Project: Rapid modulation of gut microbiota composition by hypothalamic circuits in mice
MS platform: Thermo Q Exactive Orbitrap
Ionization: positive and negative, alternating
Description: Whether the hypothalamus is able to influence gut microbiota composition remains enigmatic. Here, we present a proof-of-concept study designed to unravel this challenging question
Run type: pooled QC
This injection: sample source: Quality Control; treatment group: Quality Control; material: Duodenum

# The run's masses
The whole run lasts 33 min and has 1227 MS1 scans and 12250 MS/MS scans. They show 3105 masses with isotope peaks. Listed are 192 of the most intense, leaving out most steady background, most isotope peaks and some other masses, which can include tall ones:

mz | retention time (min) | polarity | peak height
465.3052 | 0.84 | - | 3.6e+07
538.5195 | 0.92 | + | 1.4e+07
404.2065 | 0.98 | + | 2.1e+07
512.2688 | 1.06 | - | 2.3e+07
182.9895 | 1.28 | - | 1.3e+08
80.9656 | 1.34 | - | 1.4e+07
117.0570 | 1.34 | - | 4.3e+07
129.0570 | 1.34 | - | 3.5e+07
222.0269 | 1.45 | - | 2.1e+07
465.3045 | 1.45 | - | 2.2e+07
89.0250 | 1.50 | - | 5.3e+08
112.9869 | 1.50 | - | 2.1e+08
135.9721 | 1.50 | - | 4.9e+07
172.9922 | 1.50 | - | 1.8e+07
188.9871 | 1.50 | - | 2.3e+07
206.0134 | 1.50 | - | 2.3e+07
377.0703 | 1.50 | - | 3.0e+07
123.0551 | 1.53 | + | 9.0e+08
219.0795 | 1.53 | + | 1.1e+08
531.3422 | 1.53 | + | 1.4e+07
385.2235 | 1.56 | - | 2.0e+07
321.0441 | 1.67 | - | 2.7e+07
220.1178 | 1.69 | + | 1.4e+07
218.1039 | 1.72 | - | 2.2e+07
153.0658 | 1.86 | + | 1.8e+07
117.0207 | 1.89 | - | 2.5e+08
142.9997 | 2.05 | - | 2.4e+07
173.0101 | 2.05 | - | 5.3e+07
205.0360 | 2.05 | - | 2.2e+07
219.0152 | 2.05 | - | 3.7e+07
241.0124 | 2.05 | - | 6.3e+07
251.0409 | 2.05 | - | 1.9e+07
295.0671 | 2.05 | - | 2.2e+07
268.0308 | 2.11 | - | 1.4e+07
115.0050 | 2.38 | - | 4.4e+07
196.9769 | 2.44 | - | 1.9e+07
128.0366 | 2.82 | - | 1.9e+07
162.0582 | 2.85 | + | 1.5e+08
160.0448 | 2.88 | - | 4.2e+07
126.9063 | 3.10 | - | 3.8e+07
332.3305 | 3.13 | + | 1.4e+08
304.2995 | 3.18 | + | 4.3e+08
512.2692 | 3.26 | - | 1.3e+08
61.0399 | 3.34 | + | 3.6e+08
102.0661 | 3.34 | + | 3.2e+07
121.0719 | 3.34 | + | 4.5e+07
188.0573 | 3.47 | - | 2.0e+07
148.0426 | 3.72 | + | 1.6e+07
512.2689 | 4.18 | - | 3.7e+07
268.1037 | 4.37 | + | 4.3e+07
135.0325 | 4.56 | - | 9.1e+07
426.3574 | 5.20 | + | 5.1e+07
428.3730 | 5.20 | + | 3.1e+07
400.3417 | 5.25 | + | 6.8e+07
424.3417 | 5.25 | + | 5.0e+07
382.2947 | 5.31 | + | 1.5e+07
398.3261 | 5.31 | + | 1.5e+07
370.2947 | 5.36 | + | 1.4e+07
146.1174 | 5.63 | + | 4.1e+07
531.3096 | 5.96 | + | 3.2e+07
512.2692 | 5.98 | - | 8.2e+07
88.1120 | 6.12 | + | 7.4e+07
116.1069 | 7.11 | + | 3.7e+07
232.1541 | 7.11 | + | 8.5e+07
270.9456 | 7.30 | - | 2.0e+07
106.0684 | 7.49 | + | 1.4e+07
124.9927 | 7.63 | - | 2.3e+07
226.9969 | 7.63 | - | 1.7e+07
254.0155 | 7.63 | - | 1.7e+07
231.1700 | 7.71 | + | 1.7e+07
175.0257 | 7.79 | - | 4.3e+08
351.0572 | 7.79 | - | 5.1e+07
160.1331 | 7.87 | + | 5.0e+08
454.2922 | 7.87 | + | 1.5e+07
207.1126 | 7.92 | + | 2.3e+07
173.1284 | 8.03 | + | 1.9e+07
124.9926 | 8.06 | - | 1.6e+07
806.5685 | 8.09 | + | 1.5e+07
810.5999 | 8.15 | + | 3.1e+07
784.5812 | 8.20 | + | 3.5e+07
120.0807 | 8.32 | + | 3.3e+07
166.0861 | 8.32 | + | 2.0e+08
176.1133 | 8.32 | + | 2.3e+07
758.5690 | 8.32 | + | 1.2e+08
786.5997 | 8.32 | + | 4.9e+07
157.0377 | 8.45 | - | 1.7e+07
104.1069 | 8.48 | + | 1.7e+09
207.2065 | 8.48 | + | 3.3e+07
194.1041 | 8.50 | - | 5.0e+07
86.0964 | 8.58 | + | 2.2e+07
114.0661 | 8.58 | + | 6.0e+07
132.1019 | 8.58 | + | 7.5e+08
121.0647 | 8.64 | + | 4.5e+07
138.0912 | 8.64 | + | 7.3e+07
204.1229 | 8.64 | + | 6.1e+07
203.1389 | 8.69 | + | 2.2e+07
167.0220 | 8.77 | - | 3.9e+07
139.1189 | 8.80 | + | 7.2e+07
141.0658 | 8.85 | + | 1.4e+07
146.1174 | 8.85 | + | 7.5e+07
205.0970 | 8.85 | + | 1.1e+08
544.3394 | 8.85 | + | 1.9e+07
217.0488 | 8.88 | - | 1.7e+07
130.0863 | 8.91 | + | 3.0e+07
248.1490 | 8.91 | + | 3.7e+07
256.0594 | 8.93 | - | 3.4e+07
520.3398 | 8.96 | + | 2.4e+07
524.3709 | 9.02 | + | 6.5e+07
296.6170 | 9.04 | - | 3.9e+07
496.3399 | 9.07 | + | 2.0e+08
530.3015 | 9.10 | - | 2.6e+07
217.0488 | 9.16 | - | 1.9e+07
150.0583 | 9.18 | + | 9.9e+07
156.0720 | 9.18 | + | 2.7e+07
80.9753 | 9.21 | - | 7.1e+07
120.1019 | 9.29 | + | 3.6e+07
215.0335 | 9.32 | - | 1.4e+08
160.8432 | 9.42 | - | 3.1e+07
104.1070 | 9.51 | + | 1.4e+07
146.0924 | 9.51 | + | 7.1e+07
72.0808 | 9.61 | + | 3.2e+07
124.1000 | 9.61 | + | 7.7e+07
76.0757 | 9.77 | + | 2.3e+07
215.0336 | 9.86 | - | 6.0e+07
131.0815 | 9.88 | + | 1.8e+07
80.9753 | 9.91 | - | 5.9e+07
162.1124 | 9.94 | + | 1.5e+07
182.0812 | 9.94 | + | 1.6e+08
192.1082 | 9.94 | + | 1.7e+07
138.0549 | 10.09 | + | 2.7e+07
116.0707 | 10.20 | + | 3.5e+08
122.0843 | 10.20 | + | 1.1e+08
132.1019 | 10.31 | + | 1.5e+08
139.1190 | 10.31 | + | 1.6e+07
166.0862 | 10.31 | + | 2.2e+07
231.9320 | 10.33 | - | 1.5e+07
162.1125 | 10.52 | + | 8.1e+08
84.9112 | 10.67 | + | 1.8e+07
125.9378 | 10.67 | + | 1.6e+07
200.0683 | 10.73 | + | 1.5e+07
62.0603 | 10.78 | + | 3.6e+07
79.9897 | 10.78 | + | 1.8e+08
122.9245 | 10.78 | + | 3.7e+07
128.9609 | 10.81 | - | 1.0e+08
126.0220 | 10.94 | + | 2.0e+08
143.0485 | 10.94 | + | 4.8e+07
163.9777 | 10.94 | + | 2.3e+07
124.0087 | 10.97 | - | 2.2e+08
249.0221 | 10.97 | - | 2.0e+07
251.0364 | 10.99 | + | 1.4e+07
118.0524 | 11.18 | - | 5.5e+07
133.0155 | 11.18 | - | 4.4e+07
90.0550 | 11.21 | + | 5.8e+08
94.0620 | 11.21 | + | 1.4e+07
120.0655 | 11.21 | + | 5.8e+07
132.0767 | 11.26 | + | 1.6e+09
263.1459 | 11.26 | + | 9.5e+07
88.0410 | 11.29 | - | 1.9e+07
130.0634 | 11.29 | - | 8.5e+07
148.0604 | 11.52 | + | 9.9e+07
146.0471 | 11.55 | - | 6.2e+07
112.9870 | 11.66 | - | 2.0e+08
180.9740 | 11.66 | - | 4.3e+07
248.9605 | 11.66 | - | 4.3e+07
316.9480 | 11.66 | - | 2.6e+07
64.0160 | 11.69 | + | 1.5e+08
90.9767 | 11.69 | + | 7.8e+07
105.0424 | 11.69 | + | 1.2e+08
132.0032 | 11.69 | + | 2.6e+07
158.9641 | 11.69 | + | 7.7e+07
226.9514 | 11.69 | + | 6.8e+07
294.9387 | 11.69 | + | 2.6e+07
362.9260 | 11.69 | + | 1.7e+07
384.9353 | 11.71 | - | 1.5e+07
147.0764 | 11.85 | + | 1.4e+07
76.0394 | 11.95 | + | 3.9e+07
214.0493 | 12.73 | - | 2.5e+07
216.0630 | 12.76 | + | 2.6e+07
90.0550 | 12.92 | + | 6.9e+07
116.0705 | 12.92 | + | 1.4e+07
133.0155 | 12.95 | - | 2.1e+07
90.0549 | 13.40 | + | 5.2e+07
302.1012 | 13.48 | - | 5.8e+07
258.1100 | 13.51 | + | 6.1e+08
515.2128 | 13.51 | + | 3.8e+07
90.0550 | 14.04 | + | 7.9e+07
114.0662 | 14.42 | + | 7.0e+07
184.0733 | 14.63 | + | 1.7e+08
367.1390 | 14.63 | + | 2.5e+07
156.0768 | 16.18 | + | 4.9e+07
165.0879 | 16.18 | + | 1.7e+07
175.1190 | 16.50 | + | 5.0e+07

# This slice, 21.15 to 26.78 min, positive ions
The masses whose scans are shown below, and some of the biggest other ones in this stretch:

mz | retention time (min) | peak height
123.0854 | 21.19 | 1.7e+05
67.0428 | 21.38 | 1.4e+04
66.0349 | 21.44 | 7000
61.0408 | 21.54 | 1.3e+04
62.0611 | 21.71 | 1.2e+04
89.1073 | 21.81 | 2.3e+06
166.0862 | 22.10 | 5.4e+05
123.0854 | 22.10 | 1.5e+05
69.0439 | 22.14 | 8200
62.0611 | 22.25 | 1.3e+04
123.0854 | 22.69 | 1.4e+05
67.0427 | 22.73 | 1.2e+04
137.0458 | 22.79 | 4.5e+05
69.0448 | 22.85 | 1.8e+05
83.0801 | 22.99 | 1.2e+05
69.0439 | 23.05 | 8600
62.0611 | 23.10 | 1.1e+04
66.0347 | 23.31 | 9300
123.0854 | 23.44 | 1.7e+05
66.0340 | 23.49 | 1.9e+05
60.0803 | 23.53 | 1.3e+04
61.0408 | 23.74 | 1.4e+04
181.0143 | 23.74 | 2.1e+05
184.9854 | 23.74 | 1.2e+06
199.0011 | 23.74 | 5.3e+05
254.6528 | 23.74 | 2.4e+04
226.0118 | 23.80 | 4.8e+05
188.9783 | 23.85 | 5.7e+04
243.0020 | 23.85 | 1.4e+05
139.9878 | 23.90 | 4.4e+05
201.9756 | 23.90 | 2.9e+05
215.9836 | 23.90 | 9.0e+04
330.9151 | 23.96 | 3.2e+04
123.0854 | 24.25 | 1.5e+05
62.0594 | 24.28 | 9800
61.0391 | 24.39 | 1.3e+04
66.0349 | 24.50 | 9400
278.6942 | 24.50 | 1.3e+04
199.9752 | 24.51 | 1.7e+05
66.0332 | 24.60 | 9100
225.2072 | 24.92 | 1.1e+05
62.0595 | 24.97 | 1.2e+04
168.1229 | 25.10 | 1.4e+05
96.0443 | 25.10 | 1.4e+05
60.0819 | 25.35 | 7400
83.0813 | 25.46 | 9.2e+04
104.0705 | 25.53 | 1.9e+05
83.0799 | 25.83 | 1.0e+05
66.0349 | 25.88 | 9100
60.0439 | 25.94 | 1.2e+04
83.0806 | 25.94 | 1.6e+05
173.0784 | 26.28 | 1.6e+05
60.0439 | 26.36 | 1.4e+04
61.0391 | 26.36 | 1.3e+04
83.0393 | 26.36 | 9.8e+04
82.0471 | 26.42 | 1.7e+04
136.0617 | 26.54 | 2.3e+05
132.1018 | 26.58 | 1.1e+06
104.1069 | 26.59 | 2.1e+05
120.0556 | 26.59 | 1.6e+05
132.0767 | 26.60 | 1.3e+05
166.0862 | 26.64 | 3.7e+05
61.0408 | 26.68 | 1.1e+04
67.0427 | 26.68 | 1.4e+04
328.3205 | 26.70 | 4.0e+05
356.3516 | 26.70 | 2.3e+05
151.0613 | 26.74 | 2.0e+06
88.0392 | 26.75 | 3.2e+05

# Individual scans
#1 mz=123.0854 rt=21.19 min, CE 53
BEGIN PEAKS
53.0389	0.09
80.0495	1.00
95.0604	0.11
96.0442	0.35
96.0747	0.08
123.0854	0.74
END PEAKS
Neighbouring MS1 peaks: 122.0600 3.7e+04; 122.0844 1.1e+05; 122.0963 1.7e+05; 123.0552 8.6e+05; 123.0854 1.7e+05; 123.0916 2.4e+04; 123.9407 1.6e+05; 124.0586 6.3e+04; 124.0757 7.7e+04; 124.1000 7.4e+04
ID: No confident match or formula. The spectrum may be mixed.

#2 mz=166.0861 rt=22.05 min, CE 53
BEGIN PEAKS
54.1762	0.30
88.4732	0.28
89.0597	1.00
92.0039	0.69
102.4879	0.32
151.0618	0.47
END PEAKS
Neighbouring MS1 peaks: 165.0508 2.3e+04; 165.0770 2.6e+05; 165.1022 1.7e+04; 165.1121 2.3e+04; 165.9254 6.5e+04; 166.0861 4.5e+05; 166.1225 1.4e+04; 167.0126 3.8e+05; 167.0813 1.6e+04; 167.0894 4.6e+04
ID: Composition C9H12NO2+; not identified further. Some main peaks are unassigned, so the spectrum may be mixed.

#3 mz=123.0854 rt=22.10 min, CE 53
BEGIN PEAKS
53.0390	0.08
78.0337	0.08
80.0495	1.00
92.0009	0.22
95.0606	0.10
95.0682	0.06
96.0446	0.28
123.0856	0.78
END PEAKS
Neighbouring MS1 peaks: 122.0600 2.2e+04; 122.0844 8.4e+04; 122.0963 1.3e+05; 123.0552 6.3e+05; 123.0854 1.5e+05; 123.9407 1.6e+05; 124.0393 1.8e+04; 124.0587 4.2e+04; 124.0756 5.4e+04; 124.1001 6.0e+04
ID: No annotation. The spectrum may be mixed.

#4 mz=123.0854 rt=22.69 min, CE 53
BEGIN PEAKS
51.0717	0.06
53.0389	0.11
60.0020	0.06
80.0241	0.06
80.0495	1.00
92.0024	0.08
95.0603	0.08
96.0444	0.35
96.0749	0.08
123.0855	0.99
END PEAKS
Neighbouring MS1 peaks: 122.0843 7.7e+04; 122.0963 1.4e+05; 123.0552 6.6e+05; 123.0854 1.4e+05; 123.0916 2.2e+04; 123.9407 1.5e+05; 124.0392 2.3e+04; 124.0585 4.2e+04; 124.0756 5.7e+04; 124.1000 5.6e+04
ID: Unassigned. The spectrum may be mixed.

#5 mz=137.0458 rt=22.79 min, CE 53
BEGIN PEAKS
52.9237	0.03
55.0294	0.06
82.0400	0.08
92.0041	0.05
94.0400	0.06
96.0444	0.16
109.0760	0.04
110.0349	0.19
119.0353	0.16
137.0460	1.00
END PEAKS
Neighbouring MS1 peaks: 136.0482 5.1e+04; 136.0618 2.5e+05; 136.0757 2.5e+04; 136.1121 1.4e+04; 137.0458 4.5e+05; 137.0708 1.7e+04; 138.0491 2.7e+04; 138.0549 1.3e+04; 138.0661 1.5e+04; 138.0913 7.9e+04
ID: Likely Hypoxanthine, Oc1ncnc2nc[nH]c12 (C5H4N4O, [M+H]+). (p = 0.78).
Assigned peaks: 55.0294 C2H3N2+ | 82.0400 C3H4N3+ | 94.0400 C4H4N3+ | 110.0349 C4H4N3O+ | 119.0353 C5H3N4+ | 137.0460 C5H5N4O+ (precursor)
Structure candidates for C5H4N4O [M+H]+, most likely first: Hypoxanthine, Oc1ncnc2nc[nH]c12: 0.78 | Allopurinol, Oc1ncnc2n[nH]cc12: 0.05 | not listed: 0.17

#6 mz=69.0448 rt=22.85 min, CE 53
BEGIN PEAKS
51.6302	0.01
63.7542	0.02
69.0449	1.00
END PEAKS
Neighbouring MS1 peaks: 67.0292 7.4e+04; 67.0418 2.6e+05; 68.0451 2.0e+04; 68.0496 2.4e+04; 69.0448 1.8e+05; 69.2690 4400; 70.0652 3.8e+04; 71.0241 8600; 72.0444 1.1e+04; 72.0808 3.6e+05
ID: Best ion formula, uncertain: C3H5N2+. Possibly formed in the source.

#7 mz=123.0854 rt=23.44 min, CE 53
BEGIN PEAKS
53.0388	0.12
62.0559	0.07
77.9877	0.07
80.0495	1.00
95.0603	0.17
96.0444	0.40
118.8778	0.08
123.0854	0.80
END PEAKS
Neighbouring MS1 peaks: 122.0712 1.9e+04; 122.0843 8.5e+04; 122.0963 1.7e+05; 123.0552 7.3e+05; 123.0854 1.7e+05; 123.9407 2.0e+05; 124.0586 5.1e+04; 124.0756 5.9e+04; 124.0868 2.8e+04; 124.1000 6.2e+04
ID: Unassigned. The spectrum may be mixed.

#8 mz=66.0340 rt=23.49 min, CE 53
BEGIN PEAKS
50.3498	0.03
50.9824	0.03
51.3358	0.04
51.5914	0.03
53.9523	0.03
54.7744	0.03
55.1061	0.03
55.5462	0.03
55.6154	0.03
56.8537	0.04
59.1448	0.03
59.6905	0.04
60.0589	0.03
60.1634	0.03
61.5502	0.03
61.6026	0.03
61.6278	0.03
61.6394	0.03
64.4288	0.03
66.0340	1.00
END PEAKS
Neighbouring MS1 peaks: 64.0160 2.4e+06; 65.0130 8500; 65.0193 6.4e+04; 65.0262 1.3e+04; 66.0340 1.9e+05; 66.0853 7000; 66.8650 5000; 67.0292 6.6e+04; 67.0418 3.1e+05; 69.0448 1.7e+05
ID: Best ion formula, uncertain: C4H4N+. This ion alone may not settle the call.

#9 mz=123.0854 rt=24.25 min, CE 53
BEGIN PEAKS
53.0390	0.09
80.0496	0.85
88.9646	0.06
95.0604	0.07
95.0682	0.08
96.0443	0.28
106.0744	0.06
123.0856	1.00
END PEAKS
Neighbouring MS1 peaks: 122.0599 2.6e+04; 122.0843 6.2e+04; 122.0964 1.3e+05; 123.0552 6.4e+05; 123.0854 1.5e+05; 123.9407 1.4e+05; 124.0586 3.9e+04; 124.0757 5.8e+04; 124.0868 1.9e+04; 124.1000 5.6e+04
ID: No annotation. The spectrum may be mixed.

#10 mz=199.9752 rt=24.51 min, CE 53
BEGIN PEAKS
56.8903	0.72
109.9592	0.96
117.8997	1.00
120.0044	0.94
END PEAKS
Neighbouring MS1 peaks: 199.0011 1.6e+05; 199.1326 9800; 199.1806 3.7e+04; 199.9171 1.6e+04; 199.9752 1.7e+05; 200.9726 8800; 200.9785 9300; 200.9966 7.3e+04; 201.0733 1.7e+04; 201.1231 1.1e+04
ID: Likely inorganic or metal-containing ion. (p = 0.65)

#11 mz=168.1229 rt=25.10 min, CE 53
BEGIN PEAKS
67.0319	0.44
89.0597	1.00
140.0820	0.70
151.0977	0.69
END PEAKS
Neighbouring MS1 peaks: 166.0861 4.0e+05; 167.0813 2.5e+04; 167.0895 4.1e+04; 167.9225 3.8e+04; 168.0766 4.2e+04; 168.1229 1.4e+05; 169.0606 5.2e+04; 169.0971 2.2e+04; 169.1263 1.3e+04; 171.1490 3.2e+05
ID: Best ion formula, uncertain: C6H18NO4+.

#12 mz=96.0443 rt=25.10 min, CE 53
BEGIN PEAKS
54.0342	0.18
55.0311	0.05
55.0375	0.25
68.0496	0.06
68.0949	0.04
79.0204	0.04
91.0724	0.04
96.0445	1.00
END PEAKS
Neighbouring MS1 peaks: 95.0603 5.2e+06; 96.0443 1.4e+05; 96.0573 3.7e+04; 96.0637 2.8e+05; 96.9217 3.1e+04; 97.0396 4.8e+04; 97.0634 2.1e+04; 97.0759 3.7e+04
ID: Composition C5H6NO+; not identified further. Possibly formed in the source. The spectrum may be mixed.

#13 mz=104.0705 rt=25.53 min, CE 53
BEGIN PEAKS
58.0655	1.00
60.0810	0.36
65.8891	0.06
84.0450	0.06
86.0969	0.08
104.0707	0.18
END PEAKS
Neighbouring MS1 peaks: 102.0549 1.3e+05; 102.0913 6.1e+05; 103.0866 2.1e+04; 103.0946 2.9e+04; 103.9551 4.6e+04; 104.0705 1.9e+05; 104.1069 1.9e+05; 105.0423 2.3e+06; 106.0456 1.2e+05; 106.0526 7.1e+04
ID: C4H10NO2+; most likely C4H9NO2 as [M+H]+. No structure assigned. (p = 0.73) The spectrum may be mixed.
Assigned peaks: 58.0655 C3H8N+ | 60.0810 C3H10N+ | 104.0707 C4H10NO2+ (precursor)
Structure candidates for C4H9NO2 [M+H]+, most likely first: Dimethylglycine, CN(C)CC(=O)O: 0.27 | N-Ethylglycine, CCNCC(=O)O: 0.05 | 3-amino-1-hydroxybutan-2-one, CC(N)C(=O)CO: 0.04 | not listed: 0.64

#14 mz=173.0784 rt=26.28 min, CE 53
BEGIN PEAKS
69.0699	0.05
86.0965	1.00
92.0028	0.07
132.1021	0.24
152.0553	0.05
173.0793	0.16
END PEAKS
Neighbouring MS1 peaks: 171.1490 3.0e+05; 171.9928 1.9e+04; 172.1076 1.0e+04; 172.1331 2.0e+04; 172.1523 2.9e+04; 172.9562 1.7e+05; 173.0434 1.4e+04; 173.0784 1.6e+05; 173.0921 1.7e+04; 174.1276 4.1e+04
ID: Unknown. The spectrum may be mixed.

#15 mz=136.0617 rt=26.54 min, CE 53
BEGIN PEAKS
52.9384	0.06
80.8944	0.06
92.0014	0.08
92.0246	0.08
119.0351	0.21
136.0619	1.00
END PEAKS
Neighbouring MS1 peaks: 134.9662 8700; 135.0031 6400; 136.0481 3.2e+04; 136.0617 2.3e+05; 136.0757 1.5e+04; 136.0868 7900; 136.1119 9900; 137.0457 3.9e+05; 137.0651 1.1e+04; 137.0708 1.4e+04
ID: Composition C5H6N5+; not identified further. (p = 1.00).
Assigned peaks: 92.0246 C4H2N3+ | 119.0351 C5H3N4+ | 136.0619 C5H6N5+ (precursor)

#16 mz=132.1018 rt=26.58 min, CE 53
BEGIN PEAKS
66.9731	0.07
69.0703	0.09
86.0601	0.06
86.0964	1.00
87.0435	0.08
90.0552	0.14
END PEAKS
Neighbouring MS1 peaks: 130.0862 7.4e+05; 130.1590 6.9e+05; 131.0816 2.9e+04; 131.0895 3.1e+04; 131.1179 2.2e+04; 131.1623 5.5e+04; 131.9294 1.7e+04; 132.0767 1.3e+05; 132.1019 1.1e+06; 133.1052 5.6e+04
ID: Composition C6H14NO2+; not identified further. (p = 1.00).
Assigned peaks: 69.0703 C5H9+ | 86.0601 C4H8NO+ | 86.0964 C5H12N+ | 87.0435 C4H7O2+ | 90.0552 C3H8NO2+

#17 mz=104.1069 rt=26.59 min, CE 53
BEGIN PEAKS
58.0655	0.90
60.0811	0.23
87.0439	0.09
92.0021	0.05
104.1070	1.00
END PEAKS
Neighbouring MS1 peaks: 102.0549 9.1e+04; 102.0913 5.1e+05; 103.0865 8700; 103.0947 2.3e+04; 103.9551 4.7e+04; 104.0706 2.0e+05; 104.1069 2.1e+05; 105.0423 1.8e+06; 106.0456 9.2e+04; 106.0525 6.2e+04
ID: Composition C5H14NO+; not identified further. (p = 1.00).
Assigned peaks: 58.0655 C3H8N+ | 60.0811 C3H10N+ | 104.1070 C5H14NO+ (precursor)

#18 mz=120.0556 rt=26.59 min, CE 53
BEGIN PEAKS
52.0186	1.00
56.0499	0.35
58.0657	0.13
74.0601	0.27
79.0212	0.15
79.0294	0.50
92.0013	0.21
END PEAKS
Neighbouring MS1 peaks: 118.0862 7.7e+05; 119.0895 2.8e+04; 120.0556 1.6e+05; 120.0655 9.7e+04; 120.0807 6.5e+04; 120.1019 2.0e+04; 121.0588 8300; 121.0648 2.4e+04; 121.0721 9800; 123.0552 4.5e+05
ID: Composition C6H6N3+; not identified further. (p = 0.99).
Assigned peaks: 52.0186 C3H2N+ | 79.0294 C4H3N2+

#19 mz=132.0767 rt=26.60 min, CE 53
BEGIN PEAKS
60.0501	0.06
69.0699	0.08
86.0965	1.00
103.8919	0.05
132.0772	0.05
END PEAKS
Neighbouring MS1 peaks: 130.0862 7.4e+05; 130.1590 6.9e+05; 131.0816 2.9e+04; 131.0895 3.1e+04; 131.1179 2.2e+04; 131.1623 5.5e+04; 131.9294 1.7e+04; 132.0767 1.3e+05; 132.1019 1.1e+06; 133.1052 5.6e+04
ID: Composition C4H10N3O2+; not identified further. A better scan would help confirm this. Some main peaks are unassigned, so the spectrum may be mixed. The spectrum may be mixed.

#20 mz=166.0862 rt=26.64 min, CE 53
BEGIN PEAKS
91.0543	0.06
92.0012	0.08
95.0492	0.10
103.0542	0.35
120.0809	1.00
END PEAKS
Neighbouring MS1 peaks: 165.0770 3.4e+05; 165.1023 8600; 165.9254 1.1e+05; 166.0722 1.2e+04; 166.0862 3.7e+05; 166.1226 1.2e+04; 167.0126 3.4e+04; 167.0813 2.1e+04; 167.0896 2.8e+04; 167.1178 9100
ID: [M+H]+ of C9H11NO2: Phenylalanine, NC(Cc1ccccc1)C(=O)O. (p = 0.95).
Assigned peaks: 91.0543 C7H7+ benzyl/tropylium | 95.0492 C6H7O+ | 103.0542 C8H7+ | 120.0809 C8H10N+ phenylalanine immonium
Structure candidates for C9H11NO2 [M+H]+, most likely first: Phenylalanine, NC(Cc1ccccc1)C(=O)O: 0.95 | not listed: 0.05

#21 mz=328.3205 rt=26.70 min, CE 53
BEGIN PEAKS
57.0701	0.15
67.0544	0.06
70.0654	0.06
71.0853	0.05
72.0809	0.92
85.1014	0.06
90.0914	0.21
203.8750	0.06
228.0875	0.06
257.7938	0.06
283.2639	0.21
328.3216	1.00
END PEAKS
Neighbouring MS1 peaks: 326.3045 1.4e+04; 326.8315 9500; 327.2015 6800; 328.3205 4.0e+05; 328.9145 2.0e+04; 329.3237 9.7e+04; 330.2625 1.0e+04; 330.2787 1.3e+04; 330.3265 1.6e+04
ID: C20H42NO2+; most likely C20H41NO2 as [M+H]+. No structure assigned. (p = 0.96).
Assigned peaks: 57.0701 C4H9+ | 67.0544 C5H7+ | 70.0654 C4H8N+ | 71.0853 C5H11+ | 72.0809 C4H10N+ | 85.1014 C6H13+ | 90.0914 C4H12NO+ | 283.2639 C18H35O2+ | 328.3216 C20H42NO2+ (precursor)
Structure candidates for C20H41NO2 [M+H]+, most likely first: 2-(dimethylamino)ethyl hexadecanoate, CCCCCCCCCCCCCCCC(=O)OCCN(C)C: 0.16 | 1-(dimethylamino)ethyl hexadecanoate, CCCCCCCCCCCCCCCC(=O)OC(C)N(C)C: 0.09 | not listed: 0.75

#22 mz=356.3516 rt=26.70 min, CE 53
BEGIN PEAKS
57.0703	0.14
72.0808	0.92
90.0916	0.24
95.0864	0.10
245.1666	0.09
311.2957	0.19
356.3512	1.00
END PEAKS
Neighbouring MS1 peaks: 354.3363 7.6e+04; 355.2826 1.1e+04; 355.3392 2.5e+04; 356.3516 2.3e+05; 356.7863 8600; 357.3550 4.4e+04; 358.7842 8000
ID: C22H46NO2+; most likely C22H45NO2 as [M+H]+. No structure assigned. (p = 0.98). Class: Fatty Acyls.
Assigned peaks: 57.0703 C4H9+ | 72.0808 C4H10N+ | 90.0916 C4H12NO+ | 95.0864 C7H11+ | 311.2957 C20H39O2+ | 356.3512 C22H46NO2+ (precursor)
Structure candidates for C22H45NO2 [M+H]+, most likely first: 2-(dimethylamino)ethyl octadecanoate, CCCCCCCCCCCCCCCCCC(=O)OCCN(C)C: 0.28 | 1-(dimethylamino)ethyl octadecanoate, CCCCCCCCCCCCCCCCCC(=O)OC(C)N(C)C: 0.04 | not listed: 0.68

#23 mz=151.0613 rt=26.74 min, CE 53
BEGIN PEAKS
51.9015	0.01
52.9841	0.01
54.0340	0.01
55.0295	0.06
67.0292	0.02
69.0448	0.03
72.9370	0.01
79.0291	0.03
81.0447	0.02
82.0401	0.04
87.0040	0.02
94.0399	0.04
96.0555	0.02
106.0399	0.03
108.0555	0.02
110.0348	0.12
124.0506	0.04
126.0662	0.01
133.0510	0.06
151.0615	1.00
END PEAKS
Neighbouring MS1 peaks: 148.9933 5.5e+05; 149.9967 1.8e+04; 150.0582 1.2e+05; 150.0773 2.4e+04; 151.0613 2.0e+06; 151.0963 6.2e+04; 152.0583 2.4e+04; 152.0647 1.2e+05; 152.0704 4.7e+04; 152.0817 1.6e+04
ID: Composition C6H7N4O+; not identified further. (p = 1.00).
Assigned peaks: 54.0340 C3H4N+ | 55.0295 C2H3N2+ | 67.0292 C3H3N2+ | 69.0448 C3H5N2+ | 79.0291 C4H3N2+ | 81.0447 C4H5N2+ | 82.0401 C3H4N3+ | 94.0399 C4H4N3+ | 96.0555 C4H6N3+ | 106.0399 C5H4N3+ | 108.0555 C5H6N3+ | 110.0348 C4H4N3O+ | 124.0506 C5H6N3O+ | 133.0510 C6H5N4+ | 151.0615 C6H7N4O+ (precursor)

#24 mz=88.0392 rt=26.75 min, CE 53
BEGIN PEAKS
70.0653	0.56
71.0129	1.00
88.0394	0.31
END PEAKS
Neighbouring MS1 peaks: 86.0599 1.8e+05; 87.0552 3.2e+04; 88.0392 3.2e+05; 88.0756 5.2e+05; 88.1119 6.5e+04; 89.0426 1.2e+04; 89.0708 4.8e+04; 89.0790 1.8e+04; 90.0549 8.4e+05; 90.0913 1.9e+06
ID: Composition C3H6NO2+; not identified further. (p = 0.99).
Assigned peaks: 71.0129 C3H3O2+ | 88.0394 C3H6NO2+ (precursor)

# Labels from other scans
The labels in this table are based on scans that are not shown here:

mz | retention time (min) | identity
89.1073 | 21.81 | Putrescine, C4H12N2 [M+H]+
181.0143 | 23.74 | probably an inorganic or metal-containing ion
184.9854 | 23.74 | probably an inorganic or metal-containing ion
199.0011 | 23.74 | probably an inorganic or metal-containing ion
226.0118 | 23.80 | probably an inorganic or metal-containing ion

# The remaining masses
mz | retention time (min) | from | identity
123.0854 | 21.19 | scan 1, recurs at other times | unknown (perhaps background, or a peak's tail)
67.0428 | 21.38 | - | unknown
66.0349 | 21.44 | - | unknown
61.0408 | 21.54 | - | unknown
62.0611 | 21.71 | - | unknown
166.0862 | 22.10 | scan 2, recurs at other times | probably C9H12NO2+ (the spectrum may be mixed) (perhaps background, or a peak's tail)
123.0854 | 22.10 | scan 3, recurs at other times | unknown (perhaps background, or a peak's tail)
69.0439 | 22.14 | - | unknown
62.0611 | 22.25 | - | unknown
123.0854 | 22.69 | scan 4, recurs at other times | unknown (perhaps background, or a peak's tail)
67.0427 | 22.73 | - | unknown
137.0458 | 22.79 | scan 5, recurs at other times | likely Hypoxanthine, C5H4N4O [M+H]+ (perhaps background, or a peak's tail)
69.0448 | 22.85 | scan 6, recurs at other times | tentatively C3H5N2+ (perhaps background, or a peak's tail)
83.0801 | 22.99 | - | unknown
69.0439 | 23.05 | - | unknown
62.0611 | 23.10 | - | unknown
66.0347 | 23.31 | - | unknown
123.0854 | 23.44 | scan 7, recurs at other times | unknown (perhaps background, or a peak's tail)
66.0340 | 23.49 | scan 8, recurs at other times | tentatively C4H4N+ (perhaps background, or a peak's tail)
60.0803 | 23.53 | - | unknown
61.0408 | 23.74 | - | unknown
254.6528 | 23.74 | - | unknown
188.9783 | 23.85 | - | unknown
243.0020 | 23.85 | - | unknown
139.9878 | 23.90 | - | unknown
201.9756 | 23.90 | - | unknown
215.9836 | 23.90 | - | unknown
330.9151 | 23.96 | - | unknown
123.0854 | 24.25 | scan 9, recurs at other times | unknown (perhaps background, or a peak's tail)
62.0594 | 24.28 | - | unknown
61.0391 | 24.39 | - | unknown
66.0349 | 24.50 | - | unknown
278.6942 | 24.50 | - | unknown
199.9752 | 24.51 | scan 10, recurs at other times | probably an inorganic or metal-containing ion (perhaps background, or a peak's tail)
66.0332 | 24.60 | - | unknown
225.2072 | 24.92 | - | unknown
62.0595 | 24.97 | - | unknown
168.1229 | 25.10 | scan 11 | tentatively C6H18NO4+
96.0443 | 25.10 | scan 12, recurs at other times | probably C5H6NO+ (the spectrum may be mixed) (perhaps background, or a peak's tail)
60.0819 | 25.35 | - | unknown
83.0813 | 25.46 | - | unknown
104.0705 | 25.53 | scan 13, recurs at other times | probably C4H9NO2 [M+H]+ (the spectrum may be mixed) (perhaps background, or a peak's tail)
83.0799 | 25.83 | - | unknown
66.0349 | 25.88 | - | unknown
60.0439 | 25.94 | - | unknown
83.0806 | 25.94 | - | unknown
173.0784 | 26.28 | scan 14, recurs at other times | unknown (perhaps background, or a peak's tail)
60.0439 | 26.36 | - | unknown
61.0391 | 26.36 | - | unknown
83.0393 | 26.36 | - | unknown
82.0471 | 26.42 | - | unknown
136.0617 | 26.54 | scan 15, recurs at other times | C5H6N5+ (perhaps background, or a peak's tail)
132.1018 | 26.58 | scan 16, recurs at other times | C6H14NO2+ (perhaps background, or a peak's tail)
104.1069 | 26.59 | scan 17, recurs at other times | C5H14NO+ (perhaps background, or a peak's tail)
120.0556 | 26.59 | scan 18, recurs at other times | C6H6N3+ (perhaps background, or a peak's tail)
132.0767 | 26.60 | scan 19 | probably C4H10N3O2+ (the spectrum may be mixed)
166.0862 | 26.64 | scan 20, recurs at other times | Phenylalanine, C9H11NO2 [M+H]+ (perhaps background, or a peak's tail)
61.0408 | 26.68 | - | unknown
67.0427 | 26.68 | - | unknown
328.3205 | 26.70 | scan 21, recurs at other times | probably C20H41NO2 [M+H]+ (perhaps background, or a peak's tail)
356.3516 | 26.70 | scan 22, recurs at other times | probably C22H45NO2 [M+H]+ (perhaps background, or a peak's tail)
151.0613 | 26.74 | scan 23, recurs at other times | C6H7N4O+ (perhaps background, or a peak's tail)
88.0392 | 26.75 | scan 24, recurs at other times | C3H6NO2+ (perhaps background, or a peak's tail)